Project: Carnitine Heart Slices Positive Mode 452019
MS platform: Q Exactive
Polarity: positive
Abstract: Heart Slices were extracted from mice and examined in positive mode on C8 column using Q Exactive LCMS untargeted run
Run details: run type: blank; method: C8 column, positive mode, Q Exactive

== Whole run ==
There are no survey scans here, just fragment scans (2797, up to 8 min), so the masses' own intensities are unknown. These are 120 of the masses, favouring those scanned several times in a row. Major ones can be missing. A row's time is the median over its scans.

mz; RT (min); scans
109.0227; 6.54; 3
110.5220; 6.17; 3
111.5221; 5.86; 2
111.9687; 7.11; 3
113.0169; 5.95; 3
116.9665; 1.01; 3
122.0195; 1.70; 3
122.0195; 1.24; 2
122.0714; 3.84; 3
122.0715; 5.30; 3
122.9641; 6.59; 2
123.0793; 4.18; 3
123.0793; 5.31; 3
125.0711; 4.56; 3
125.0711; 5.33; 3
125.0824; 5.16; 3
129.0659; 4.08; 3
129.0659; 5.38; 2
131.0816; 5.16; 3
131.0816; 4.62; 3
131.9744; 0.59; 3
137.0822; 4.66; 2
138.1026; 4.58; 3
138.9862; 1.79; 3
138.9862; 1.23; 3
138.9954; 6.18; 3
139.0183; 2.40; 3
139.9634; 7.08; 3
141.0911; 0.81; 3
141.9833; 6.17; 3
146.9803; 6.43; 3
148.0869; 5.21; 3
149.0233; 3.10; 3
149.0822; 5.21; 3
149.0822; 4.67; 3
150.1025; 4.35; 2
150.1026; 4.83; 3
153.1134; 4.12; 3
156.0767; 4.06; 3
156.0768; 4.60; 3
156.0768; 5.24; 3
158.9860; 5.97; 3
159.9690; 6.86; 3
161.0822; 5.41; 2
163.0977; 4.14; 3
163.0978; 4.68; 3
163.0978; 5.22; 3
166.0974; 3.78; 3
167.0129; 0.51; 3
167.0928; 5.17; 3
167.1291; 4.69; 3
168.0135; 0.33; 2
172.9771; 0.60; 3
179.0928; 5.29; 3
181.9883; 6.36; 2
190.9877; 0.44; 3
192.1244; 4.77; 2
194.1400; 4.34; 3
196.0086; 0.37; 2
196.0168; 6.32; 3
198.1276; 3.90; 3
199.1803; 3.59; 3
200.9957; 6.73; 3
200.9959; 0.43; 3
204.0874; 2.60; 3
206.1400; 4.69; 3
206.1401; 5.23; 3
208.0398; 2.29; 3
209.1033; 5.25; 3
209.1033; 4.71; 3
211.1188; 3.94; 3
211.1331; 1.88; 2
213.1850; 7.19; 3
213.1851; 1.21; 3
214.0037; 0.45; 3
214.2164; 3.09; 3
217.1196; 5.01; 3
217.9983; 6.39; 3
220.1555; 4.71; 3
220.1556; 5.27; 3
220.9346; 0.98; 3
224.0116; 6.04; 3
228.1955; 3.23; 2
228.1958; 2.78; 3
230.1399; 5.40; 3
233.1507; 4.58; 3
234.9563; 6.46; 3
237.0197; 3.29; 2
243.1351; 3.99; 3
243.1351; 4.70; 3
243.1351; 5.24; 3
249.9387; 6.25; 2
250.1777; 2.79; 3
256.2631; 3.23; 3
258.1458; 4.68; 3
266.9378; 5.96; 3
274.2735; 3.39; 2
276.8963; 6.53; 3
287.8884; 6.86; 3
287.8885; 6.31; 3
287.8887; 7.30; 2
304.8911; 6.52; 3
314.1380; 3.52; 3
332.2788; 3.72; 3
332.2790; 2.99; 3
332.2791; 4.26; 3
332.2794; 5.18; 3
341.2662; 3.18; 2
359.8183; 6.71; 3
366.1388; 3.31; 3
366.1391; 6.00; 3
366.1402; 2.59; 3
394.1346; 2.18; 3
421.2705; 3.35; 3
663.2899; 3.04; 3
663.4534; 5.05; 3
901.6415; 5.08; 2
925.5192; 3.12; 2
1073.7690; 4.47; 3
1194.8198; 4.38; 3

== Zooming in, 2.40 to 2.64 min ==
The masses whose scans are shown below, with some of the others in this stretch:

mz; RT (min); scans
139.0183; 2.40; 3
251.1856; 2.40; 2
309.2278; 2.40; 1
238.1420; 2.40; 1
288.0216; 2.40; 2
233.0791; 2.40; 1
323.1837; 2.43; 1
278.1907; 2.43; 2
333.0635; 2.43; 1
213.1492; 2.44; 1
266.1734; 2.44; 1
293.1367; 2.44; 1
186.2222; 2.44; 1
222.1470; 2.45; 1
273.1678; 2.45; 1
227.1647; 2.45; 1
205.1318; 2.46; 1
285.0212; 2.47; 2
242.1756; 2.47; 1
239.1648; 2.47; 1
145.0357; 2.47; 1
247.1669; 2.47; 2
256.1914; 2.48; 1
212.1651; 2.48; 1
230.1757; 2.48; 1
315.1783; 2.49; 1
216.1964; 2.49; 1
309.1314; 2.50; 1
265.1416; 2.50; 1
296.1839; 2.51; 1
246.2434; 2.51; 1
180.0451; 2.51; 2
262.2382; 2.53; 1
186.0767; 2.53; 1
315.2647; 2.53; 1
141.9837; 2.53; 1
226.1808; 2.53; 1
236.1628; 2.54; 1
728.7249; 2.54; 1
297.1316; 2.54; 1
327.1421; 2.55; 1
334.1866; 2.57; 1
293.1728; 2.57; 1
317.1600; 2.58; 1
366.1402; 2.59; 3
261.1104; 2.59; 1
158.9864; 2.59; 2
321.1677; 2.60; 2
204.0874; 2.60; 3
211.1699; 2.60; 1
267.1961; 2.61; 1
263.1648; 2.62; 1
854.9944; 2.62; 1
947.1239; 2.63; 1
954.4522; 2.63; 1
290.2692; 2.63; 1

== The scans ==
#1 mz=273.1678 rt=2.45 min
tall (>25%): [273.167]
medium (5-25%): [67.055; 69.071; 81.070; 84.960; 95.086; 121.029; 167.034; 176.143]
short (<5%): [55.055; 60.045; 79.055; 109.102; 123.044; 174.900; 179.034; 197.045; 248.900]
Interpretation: Tentative composition C12H26NaO5+. Another ion of the same compound would help confirm this.

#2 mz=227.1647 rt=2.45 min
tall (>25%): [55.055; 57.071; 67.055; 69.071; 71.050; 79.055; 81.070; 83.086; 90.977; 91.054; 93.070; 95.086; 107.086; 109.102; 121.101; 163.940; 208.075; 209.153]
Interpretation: C13H23O3+; most likely C13H22O3 as [M+H]+. No structure assigned. A better scan would help confirm this.
Peaks: 55.055 C4H7+ loss of C9H16O3 | 57.071 C4H9+ loss of C9H14O3 | 67.055 C5H7+ loss of C8H16O3 | 69.071 C5H9+ loss of C8H14O3 | 71.050 C4H7O+ loss of C9H16O2 | 79.055 C6H7+ loss of C7H16O3 | 81.070 C6H9+ loss of C7H14O3 | 83.086 C6H11+ loss of C7H12O3 | 91.054 C7H7+ | 93.070 C7H9+ loss of C6H14O3 | 95.086 C7H11+ loss of C6H12O3 | 107.086 C8H11+ loss of C5H12O3 | 109.102 C8H13+ loss of C5H10O3 | 121.101 C9H13+ loss of C4H10O3

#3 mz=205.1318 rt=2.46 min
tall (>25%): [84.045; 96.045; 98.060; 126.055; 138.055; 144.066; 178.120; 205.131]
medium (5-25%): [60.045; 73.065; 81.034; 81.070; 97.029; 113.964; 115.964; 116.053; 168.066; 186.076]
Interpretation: Tentative composition C10H18N2NaO+. A better scan would help confirm this.
Peaks: 60.045 C2H6NO+ loss of C8H12NNa | 73.065 C4H9O+ loss of C6H9N2Na | 81.034 C5H5O+ loss of C5H13N2Na | 81.070 C6H9+ loss of C4H9N2NaO | 84.045 C4H6NO+ loss of C6H12NNa | 96.045 C5H6NO+ loss of C5H12NNa | 98.060 C5H8NO+ loss of C5H10NNa | 178.120 C9H17NNaO+ loss of HCN | 205.131 C10H18N2NaO+ (precursor)

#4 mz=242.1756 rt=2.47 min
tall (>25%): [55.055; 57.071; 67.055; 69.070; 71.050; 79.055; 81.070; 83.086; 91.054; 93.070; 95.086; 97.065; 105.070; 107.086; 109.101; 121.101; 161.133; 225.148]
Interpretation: C13H24NO3+; most likely C13H20O3 as [M+NH4]+. No structure assigned.
Peaks: 55.055 C4H7+ loss of C9H17NO3 | 57.071 C4H9+ loss of C9H15NO3 | 67.055 C5H7+ loss of C8H17NO3 | 69.070 C5H9+ loss of C8H15NO3 | 71.050 C4H7O+ loss of C9H17NO2 | 79.055 C6H7+ loss of C7H17NO3 | 81.070 C6H9+ loss of C7H15NO3 | 83.086 C6H11+ loss of C7H13NO3 | 91.054 C7H7+ | 93.070 C7H9+ loss of C6H15NO3 | 95.086 C7H11+ loss of C6H13NO3 | 97.065 C6H9O+ loss of C7H15NO2 | 105.070 C8H9+ | 107.086 C8H11+ loss of C5H13NO3 | 109.101 C8H13+ loss of C5H11NO3 | 121.101 C9H13+ loss of C4H11NO3 | 161.133 C12H17+

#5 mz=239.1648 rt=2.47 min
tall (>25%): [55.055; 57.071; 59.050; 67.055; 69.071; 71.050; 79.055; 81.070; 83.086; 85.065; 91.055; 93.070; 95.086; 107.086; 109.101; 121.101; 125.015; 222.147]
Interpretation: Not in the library, but it fragments like FA 18:3;O offset by -56.0626 = -C4H8. 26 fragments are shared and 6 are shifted. Ion C14H23O3+, neutral C14H22O3. The link is tentative.
Peaks: 55.055 C4H7+ loss of C10H16O3 | 57.071 C4H9+ loss of C10H14O3 | 67.055 C5H7+ loss of C9H16O3 | 69.071 C5H9+ loss of C9H14O3 | 71.050 C4H7O+ loss of C10H16O2 | 79.055 C6H7+ loss of C8H16O3 | 81.070 C6H9+ loss of C8H14O3 | 83.086 C6H11+ loss of C8H12O3 | 91.055 C7H7+ loss of C7H16O3 | 93.070 C7H9+ loss of C7H14O3 | 95.086 C7H11+ loss of C7H12O3 | 107.086 C8H11+ loss of C6H12O3 | 109.101 C8H13+ loss of C6H10O3 | 121.101 C9H13+ loss of C5H10O3

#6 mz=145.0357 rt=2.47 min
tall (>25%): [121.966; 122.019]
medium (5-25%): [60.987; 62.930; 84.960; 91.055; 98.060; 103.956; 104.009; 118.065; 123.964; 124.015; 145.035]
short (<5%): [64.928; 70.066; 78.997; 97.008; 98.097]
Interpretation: Formula: undetermined. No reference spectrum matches.

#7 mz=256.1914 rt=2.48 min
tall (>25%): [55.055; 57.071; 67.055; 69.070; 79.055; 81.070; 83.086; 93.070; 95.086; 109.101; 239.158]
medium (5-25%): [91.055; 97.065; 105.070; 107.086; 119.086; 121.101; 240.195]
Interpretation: C14H26NO3+; most likely C14H22O3 as [M+NH4]+. No structure assigned.
Peaks: 55.055 C4H7+ | 57.071 C4H9+ loss of C10H17NO3 | 67.055 C5H7+ loss of C9H19NO3 | 69.070 C5H9+ loss of C9H17NO3 | 79.055 C6H7+ loss of C8H19NO3 | 81.070 C6H9+ loss of C8H17NO3 | 83.086 C6H11+ loss of C8H15NO3 | 91.055 C7H7+ | 93.070 C7H9+ loss of C7H17NO3 | 95.086 C7H11+ loss of C7H15NO3 | 97.065 C6H9O+ loss of C8H17NO2 | 105.070 C8H9+ | 107.086 C8H11+ loss of C6H15NO3 | 109.101 C8H13+ loss of C6H13NO3 | 119.086 C9H11+ | 121.101 C9H13+ loss of C5H13NO3

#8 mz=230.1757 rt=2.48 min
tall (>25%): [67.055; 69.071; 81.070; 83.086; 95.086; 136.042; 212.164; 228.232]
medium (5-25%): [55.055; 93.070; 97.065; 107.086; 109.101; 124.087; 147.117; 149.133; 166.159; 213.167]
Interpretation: Tentative composition C12H24NO3+.
Peaks: 55.055 C4H7+ loss of C8H17NO3 | 67.055 C5H7+ loss of C7H17NO3 | 69.071 C5H9+ loss of C7H15NO3 | 81.070 C6H9+ loss of C6H15NO3 | 83.086 C6H11+ loss of C6H13NO3 | 93.070 C7H9+ | 95.086 C7H11+ loss of C5H13NO3 | 97.065 C6H9O+ loss of C6H15NO2 | 107.086 C8H11+ | 109.101 C8H13+ loss of C4H11NO3 | 147.117 C11H15+ | 149.133 C11H17+ | 166.159 C11H20N+ loss of CH2O2 + H2O | 212.164 C12H22NO2+ loss of H2O

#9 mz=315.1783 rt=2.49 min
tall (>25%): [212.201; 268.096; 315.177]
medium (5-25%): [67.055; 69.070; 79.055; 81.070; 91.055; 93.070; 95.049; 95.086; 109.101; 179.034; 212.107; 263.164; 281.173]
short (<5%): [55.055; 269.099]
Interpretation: Tentative composition C14H28NaO6+. Another ion of the same compound would help confirm this.

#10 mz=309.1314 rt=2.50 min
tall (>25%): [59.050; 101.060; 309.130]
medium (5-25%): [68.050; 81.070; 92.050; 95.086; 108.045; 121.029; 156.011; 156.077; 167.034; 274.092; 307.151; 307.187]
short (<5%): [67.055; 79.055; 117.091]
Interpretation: C14H22NaO6+; most likely C14H22O6 as [M+Na]+. No structure assigned. Another ion of the same compound would help confirm this.
Peaks: 59.050 C3H7O+ | 67.055 C5H7+ | 79.055 C6H7+ | 81.070 C6H9+ | 95.086 C7H11+ | 101.060 C5H9O2+ | 117.091 C6H13O2+ loss of C8H9NaO4 | 121.029 C7H5O2+ | 167.034 C8H7O4+ | 309.130 C14H22NaO6+ (precursor)

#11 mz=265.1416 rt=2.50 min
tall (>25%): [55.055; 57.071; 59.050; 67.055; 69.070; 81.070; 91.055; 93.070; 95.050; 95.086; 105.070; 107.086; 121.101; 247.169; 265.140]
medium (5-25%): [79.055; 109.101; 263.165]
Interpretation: Tentative composition C13H22NaO4+.
Peaks: 55.055 C4H7+ | 57.071 C4H9+ | 59.050 C3H7O+ | 67.055 C5H7+ loss of C8H15NaO4 | 69.070 C5H9+ loss of C8H13NaO4 | 79.055 C6H7+ loss of C7H15NaO4 | 81.070 C6H9+ loss of C7H13NaO4 | 91.055 C7H7+ | 93.070 C7H9+ loss of C6H13NaO4 | 95.050 C6H7O+ loss of C7H15NaO3 | 95.086 C7H11+ loss of C6H11NaO4 | 105.070 C8H9+ | 107.086 C8H11+ loss of C5H11NaO4 | 109.101 C8H13+ loss of C5H9NaO4 | 121.101 C9H13+ loss of C4H9NaO4 | 265.140 C13H22NaO4+ (precursor)

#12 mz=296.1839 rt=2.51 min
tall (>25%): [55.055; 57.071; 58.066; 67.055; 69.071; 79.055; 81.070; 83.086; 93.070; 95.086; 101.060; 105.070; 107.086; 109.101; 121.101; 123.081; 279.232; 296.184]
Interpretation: Tentative composition C14H27NNaO4+. Another ion of the same compound would help confirm this.
Peaks: 55.055 C4H7+ | 57.071 C4H9+ | 58.066 C3H8N+ | 67.055 C5H7+ | 69.071 C5H9+ | 79.055 C6H7+ | 81.070 C6H9+ | 83.086 C6H11+ | 93.070 C7H9+ | 95.086 C7H11+ | 101.060 C5H9O2+ loss of C9H18NNaO2 | 105.070 C8H9+ | 107.086 C8H11+ | 109.101 C8H13+ loss of C6H14NNaO4 | 121.101 C9H13+ | 123.081 C8H11O+ | 296.184 C14H27NNaO4+ (precursor)

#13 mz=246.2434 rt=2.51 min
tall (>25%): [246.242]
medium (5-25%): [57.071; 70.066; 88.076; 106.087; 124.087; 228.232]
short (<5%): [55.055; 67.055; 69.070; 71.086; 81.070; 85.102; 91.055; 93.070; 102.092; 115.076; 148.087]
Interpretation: The ion is C14H32NO2+.
Peaks: 55.055 C4H7+ | 57.071 C4H9+ loss of C10H23NO2 | 67.055 C5H7+ | 69.070 C5H9+ | 71.086 C5H11+ loss of C9H21NO2 | 81.070 C6H9+ | 85.102 C6H13+ loss of C8H19NO2 | 93.070 C7H9+ | 115.076 C6H11O2+ | 228.232 C14H30NO+ loss of H2O | 246.242 C14H32NO2+ (precursor)

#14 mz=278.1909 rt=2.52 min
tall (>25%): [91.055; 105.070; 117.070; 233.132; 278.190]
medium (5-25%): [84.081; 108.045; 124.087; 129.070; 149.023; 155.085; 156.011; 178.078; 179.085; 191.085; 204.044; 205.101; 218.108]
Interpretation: The ion is C20H24N+. Likely class: Dibenzocycloheptenes.
Peaks: 84.081 C5H10N+ loss of C15H14 | 91.055 C7H7+ loss of C13H17N | 105.070 C8H9+ loss of C12H15N | 117.070 C9H9+ loss of C11H15N | 129.070 C10H9+ loss of C10H15N | 155.085 C12H11+ loss of C8H13N | 178.078 C14H10+• | 179.085 C14H11+ loss of C6H13N | 191.085 C15H11+ loss of C5H13N | 205.101 C16H13+ loss of C4H11N | 233.132 C18H17+ loss of C2H7N | 278.190 C20H24N+ (precursor)

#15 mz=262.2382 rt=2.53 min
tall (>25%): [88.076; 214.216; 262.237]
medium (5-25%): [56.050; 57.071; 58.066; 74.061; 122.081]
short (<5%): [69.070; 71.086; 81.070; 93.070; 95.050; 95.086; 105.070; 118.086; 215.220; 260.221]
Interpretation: Tentatively N,N-bis(2-hydroxyethyl)decan-1-amine oxide, CCCCCCCCCC[N+]([O-])(CCO)CCO or a related isomer (C14H31NO3, [M+H]+). A better scan would help confirm this.
Peaks: 56.050 C3H6N+ | 57.071 C4H9+ | 58.066 C3H8N+ | 69.070 C5H9+ | 71.086 C5H11+ loss of C9H21NO3 | 74.061 C3H8NO+ loss of C11H24O2 | 81.070 C6H9+ | 88.076 C4H10NO+ loss of C10H22O2 | 93.070 C7H9+ | 95.050 C6H7O+ | 95.086 C7H11+ | 105.070 C8H9+ | 118.086 C5H12NO2+ loss of C9H20O | 122.081 C4H12NO3+ loss of C10H20 | 214.216 C13H28NO+ loss of CH4O2 | 262.237 C14H32NO3+ (precursor)

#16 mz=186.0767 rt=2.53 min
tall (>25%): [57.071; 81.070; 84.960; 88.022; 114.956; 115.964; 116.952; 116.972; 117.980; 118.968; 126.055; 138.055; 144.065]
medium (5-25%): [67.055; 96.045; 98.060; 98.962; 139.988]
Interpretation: Tentative composition C8H12NO4+. Another ion of the same compound would help confirm this. Much of the strong signal is not assigned to this ion.

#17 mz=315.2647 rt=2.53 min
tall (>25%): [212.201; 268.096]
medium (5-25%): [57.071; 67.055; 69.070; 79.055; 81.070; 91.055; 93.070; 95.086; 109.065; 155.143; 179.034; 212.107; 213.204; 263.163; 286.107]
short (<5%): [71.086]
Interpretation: C17H35N2O3+; most likely C17H34N2O3 as [M+H]+. No structure assigned.
Peaks: 57.071 C4H9+ | 67.055 C5H7+ | 69.070 C5H9+ | 79.055 C6H7+ | 81.070 C6H9+ | 91.055 C7H7+ | 93.070 C7H9+ | 95.086 C7H11+ | 109.065 C7H9O+ | 155.143 C10H19O+ loss of C7H16N2O2 | 212.201 C13H26NO+ loss of C4H9NO2

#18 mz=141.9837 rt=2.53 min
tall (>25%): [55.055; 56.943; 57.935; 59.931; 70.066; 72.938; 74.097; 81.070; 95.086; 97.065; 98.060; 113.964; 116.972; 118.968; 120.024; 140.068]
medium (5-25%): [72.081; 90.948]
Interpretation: Reads as inorganic or metal-containing ion. A better scan would help confirm this.

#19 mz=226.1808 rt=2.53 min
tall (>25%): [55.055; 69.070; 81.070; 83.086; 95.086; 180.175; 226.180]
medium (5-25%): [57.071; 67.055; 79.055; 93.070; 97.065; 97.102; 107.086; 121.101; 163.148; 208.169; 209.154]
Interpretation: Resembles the [M+H-H2O]+ spectrum of FA 13:1;O2 (m/z 227.1642); the precursor differs by +HN -O. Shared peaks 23, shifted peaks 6. Ion formula C13H24NO2+. Suggests O replaced by NH (such as acid to amide). Treat the relationship as a lead only.
Peaks: 55.055 C4H7+ loss of C9H17NO2 | 57.071 C4H9+ loss of C9H15NO2 | 67.055 C5H7+ loss of C8H17NO2 | 69.070 C5H9+ loss of C8H15NO2 | 79.055 C6H7+ loss of C7H17NO2 | 81.070 C6H9+ loss of C7H15NO2 | 83.086 C6H11+ loss of C7H13NO2 | 93.070 C7H9+ loss of C6H15NO2 | 95.086 C7H11+ loss of C6H13NO2 | 97.065 C6H9O+ loss of C7H15NO | 97.102 C7H13+ loss of C6H11NO2 | 107.086 C8H11+ loss of C5H13NO2 | 121.101 C9H13+ loss of C4H11NO2 | 163.148 C12H19+ loss of CH5NO2 | 180.175 C12H22N+ loss of CH2O2 | 226.180 C13H24NO2+ (precursor)

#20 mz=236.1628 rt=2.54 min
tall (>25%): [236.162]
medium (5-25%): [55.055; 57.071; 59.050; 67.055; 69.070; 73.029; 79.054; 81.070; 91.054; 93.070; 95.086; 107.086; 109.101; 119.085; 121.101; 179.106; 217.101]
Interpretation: Small ions: 121.101 C9H13+, 119.085 C9H11+, 109.101 C8H13+, 107.086 C8H11+, 95.086 C7H11+, 91.054 C7H7+, 81.070 C6H9+, 73.029 C3H5O2+, 69.070 C5H9+, 67.055 C5H7+, 59.050 C3H7O+, 57.071 C4H9+, 55.055 C4H7+. Commonly read as 91.054 (benzyl or tropylium), though other structures fit. Formula: undetermined. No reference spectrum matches.

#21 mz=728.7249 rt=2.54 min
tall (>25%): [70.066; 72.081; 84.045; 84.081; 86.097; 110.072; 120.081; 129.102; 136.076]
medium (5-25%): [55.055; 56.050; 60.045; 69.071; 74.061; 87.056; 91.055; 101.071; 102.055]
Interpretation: Small ions: 136.076 C8H10NO+, 129.102 C6H13N2O+, 120.081 C8H10N+, 110.072 C5H8N3+, 102.055 C4H8NO2+, 101.071 C4H9N2O+, 91.055 C7H7+, 87.056 C3H7N2O+, 86.097 C5H12N+, 84.081 C5H10N+, 84.045 C4H6NO+, 74.061 C3H8NO+, 72.081 C4H10N+, 70.066 C4H8N+, 69.071 C5H9+, 60.045 C2H6NO+, 56.050 C3H6N+, 55.055 C4H7+. Commonly read as 136.076 (tyrosine immonium), 120.081 (phenylalanine immonium), 110.072 (histidine immonium), though other structures fit. Formula candidates: C49H94NO2+, score 0.24. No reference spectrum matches.

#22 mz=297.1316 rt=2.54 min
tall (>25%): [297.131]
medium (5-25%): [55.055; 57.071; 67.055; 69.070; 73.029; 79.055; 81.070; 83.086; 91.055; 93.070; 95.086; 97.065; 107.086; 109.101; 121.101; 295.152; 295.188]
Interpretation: Tentative composition C13H22NaO6+. Another ion of the same compound would help confirm this.
Peaks: 55.055 C4H7+ | 57.071 C4H9+ | 67.055 C5H7+ | 69.070 C5H9+ | 73.029 C3H5O2+ | 79.055 C6H7+ | 81.070 C6H9+ | 83.086 C6H11+ | 91.055 C7H7+ | 93.070 C7H9+ | 95.086 C7H11+ | 97.065 C6H9O+ | 107.086 C8H11+ loss of C5H11NaO6 | 109.101 C8H13+ loss of C5H9NaO6 | 121.101 C9H13+ loss of C4H9NaO6 | 297.131 C13H22NaO6+ (precursor)

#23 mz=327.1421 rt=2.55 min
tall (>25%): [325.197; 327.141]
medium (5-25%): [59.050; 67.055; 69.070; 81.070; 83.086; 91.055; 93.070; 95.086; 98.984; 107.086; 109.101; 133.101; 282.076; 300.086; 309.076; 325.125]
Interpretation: Small ions: 133.101 C10H13+, 109.101 C8H13+, 107.086 C8H11+, 95.086 C7H11+, 93.070 C7H9+, 91.055 C7H7+, 83.086 C6H11+, 81.070 C6H9+, 69.070 C5H9+, 67.055 C5H7+, 59.050 C3H7O+. Commonly read as 91.055 (benzyl or tropylium), though other structures fit. Formula: undetermined. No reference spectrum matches.

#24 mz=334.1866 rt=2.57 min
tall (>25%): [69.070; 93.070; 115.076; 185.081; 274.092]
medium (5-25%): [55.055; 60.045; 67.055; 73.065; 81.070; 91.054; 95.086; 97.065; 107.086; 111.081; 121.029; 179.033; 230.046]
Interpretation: Tentative composition C15H28NO7+. This spectrum alone may not be enough to confirm it.
Peaks: 55.055 C4H7+ | 60.045 C2H6NO+ | 67.055 C5H7+ | 69.070 C5H9+ | 73.065 C4H9O+ | 81.070 C6H9+ | 91.054 C7H7+ | 93.070 C7H9+ | 95.086 C7H11+ | 97.065 C6H9O+ | 107.086 C8H11+ | 111.081 C7H11O+ | 115.076 C6H11O2+ | 121.029 C7H5O2+ | 179.033 C9H7O4+ | 185.081 C9H13O4+ loss of C6H15NO3

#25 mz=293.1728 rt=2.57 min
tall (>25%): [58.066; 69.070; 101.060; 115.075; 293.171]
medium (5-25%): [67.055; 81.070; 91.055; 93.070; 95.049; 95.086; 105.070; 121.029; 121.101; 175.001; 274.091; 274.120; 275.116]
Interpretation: Small ions: 121.101 C9H13+, 115.075 C6H11O2+, 101.060 C5H9O2+, 95.086 C7H11+, 95.049 C6H7O+, 93.070 C7H9+, 91.055 C7H7+, 81.070 C6H9+, 69.070 C5H9+, 67.055 C5H7+, 58.066 C3H8N+. Commonly read as 91.055 (benzyl or tropylium), though other structures fit. Formula: undetermined. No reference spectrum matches.

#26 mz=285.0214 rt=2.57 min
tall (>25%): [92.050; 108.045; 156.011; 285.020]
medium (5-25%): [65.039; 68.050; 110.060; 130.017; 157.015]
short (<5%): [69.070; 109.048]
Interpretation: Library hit: Sulfachloropyridazine; C10H9ClN4O2S; [M+H]+; Nc1ccc(S(=O)(=O)Nc2ccc(Cl)nn2)cc1. The isomer Sulfaclozine (Nc1ccc(S(=O)(=O)Nc2cncc(Cl)n2)cc1) fits about as well. Class: Benzenoids / Benzene and substituted derivatives.
Peaks: 65.039 C5H5+ | 68.050 C4H6N+ | 92.050 C6H6N+ loss of C4H4ClN3O2S | 108.045 C6H6NO+ loss of C4H4ClN3OS | 110.060 C6H8NO+ loss of C4H2ClN3OS | 130.017 C4H5ClN3+ loss of C6H5NO2S | 156.011 C6H6NO2S+ loss of C4H4ClN3 | 285.020 C10H10ClN4O2S+ (precursor)

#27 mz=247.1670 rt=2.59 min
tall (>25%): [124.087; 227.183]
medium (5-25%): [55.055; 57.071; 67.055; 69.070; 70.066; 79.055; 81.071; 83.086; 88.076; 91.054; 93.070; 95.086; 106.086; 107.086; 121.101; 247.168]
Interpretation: Tentative composition C12H19N6+. A better scan would help confirm this.
Peaks: 55.055 C4H7+ loss of C8H12N6 | 57.071 C4H9+ loss of C8H10N6 | 67.055 C5H7+ loss of C7H12N6 | 69.070 C5H9+ loss of C7H10N6 | 70.066 C4H8N+ loss of C8H11N5 | 79.055 C6H7+ loss of C6H12N6 | 81.071 C6H9+ loss of C6H10N6 | 83.086 C6H11+ loss of C6H8N6 | 91.054 C7H7+ loss of C5H12N6 | 93.070 C7H9+ loss of C5H10N6 | 95.086 C7H11+ loss of C5H8N6 | 107.086 C8H11+ loss of C4H8N6 | 124.087 C6H10N3+ loss of C6H9N3 | 247.168 C12H19N6+ (precursor)

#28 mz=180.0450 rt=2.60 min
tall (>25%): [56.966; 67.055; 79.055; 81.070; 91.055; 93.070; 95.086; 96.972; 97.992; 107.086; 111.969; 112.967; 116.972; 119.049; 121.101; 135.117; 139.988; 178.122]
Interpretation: Formula: undetermined. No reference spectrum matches.

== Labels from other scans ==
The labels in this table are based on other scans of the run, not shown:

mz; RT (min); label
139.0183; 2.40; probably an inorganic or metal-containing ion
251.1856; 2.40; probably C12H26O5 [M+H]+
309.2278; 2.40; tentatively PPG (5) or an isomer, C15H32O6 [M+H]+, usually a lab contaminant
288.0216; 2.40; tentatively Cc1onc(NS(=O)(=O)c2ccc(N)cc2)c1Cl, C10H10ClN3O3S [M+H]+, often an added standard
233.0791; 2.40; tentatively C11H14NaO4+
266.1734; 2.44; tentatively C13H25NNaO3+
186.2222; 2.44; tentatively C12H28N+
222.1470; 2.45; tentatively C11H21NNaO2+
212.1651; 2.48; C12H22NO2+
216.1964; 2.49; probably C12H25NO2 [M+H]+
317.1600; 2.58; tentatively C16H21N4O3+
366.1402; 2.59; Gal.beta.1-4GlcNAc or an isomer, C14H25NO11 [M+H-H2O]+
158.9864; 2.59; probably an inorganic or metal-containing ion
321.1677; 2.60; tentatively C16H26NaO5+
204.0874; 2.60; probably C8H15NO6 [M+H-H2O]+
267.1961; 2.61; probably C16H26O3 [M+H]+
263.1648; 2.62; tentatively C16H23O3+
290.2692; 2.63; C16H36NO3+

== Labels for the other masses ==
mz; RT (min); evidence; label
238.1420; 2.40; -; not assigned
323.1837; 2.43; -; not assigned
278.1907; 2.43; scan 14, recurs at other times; C20H24N+ (perhaps background, or a peak's tail)
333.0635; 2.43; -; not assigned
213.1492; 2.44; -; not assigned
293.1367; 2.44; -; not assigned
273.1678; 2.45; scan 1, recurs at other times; tentatively C12H26NaO5+ (perhaps background, or a peak's tail)
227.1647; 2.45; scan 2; probably C13H22O3 [M+H]+
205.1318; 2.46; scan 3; tentatively C10H18N2NaO+
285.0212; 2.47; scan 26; putatively Sulfachloropyridazine or an isomer, C10H9ClN4O2S [M+H]+, often an added standard
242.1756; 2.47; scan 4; probably C13H20O3 [M+NH4]+
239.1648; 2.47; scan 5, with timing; probably [M+H]+ of the molecule that gives 256.1914 (C14H22O3)
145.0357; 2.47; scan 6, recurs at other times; not assigned (perhaps background, or a peak's tail)
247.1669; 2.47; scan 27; tentatively C12H19N6+
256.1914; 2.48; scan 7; probably C14H22O3 [M+NH4]+
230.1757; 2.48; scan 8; tentatively C12H24NO3+
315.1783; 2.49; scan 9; tentatively C14H28NaO6+
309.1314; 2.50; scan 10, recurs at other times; probably C14H22O6 [M+Na]+ (perhaps background, or a peak's tail)
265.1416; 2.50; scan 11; tentatively C13H22NaO4+
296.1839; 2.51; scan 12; tentatively C14H27NNaO4+
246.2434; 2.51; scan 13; C14H32NO2+
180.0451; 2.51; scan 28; not assigned
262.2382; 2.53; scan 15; tentatively N,N-bis(2-hydroxyethyl)decan-1-amine oxide or an isomer, C14H31NO3 [M+H]+, usually a lab contaminant
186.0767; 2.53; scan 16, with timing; probably [M+H-2H2O]+ of the molecule that gives 204.0874 (C8H15NO6)
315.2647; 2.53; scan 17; probably C17H34N2O3 [M+H]+
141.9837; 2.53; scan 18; probably an inorganic or metal-containing ion
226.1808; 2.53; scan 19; C13H24NO2+
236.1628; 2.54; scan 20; not assigned
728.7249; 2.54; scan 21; not assigned
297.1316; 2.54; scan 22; tentatively C13H22NaO6+
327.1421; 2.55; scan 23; not assigned
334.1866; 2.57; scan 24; tentatively C15H28NO7+
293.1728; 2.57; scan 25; not assigned
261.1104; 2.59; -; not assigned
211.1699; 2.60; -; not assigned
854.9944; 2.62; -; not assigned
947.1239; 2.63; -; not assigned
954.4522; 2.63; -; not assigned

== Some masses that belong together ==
- At 2.48 min, 2 masses probably come from one molecule, C14H22O3: 256.1914 [M+NH4]+ and 239.1648 [M+H]+.
- At 2.60 min, 2 masses probably come from one molecule, C8H15NO6: 204.0874 [M+H-H2O]+ and 186.0767 [M+H-2H2O]+.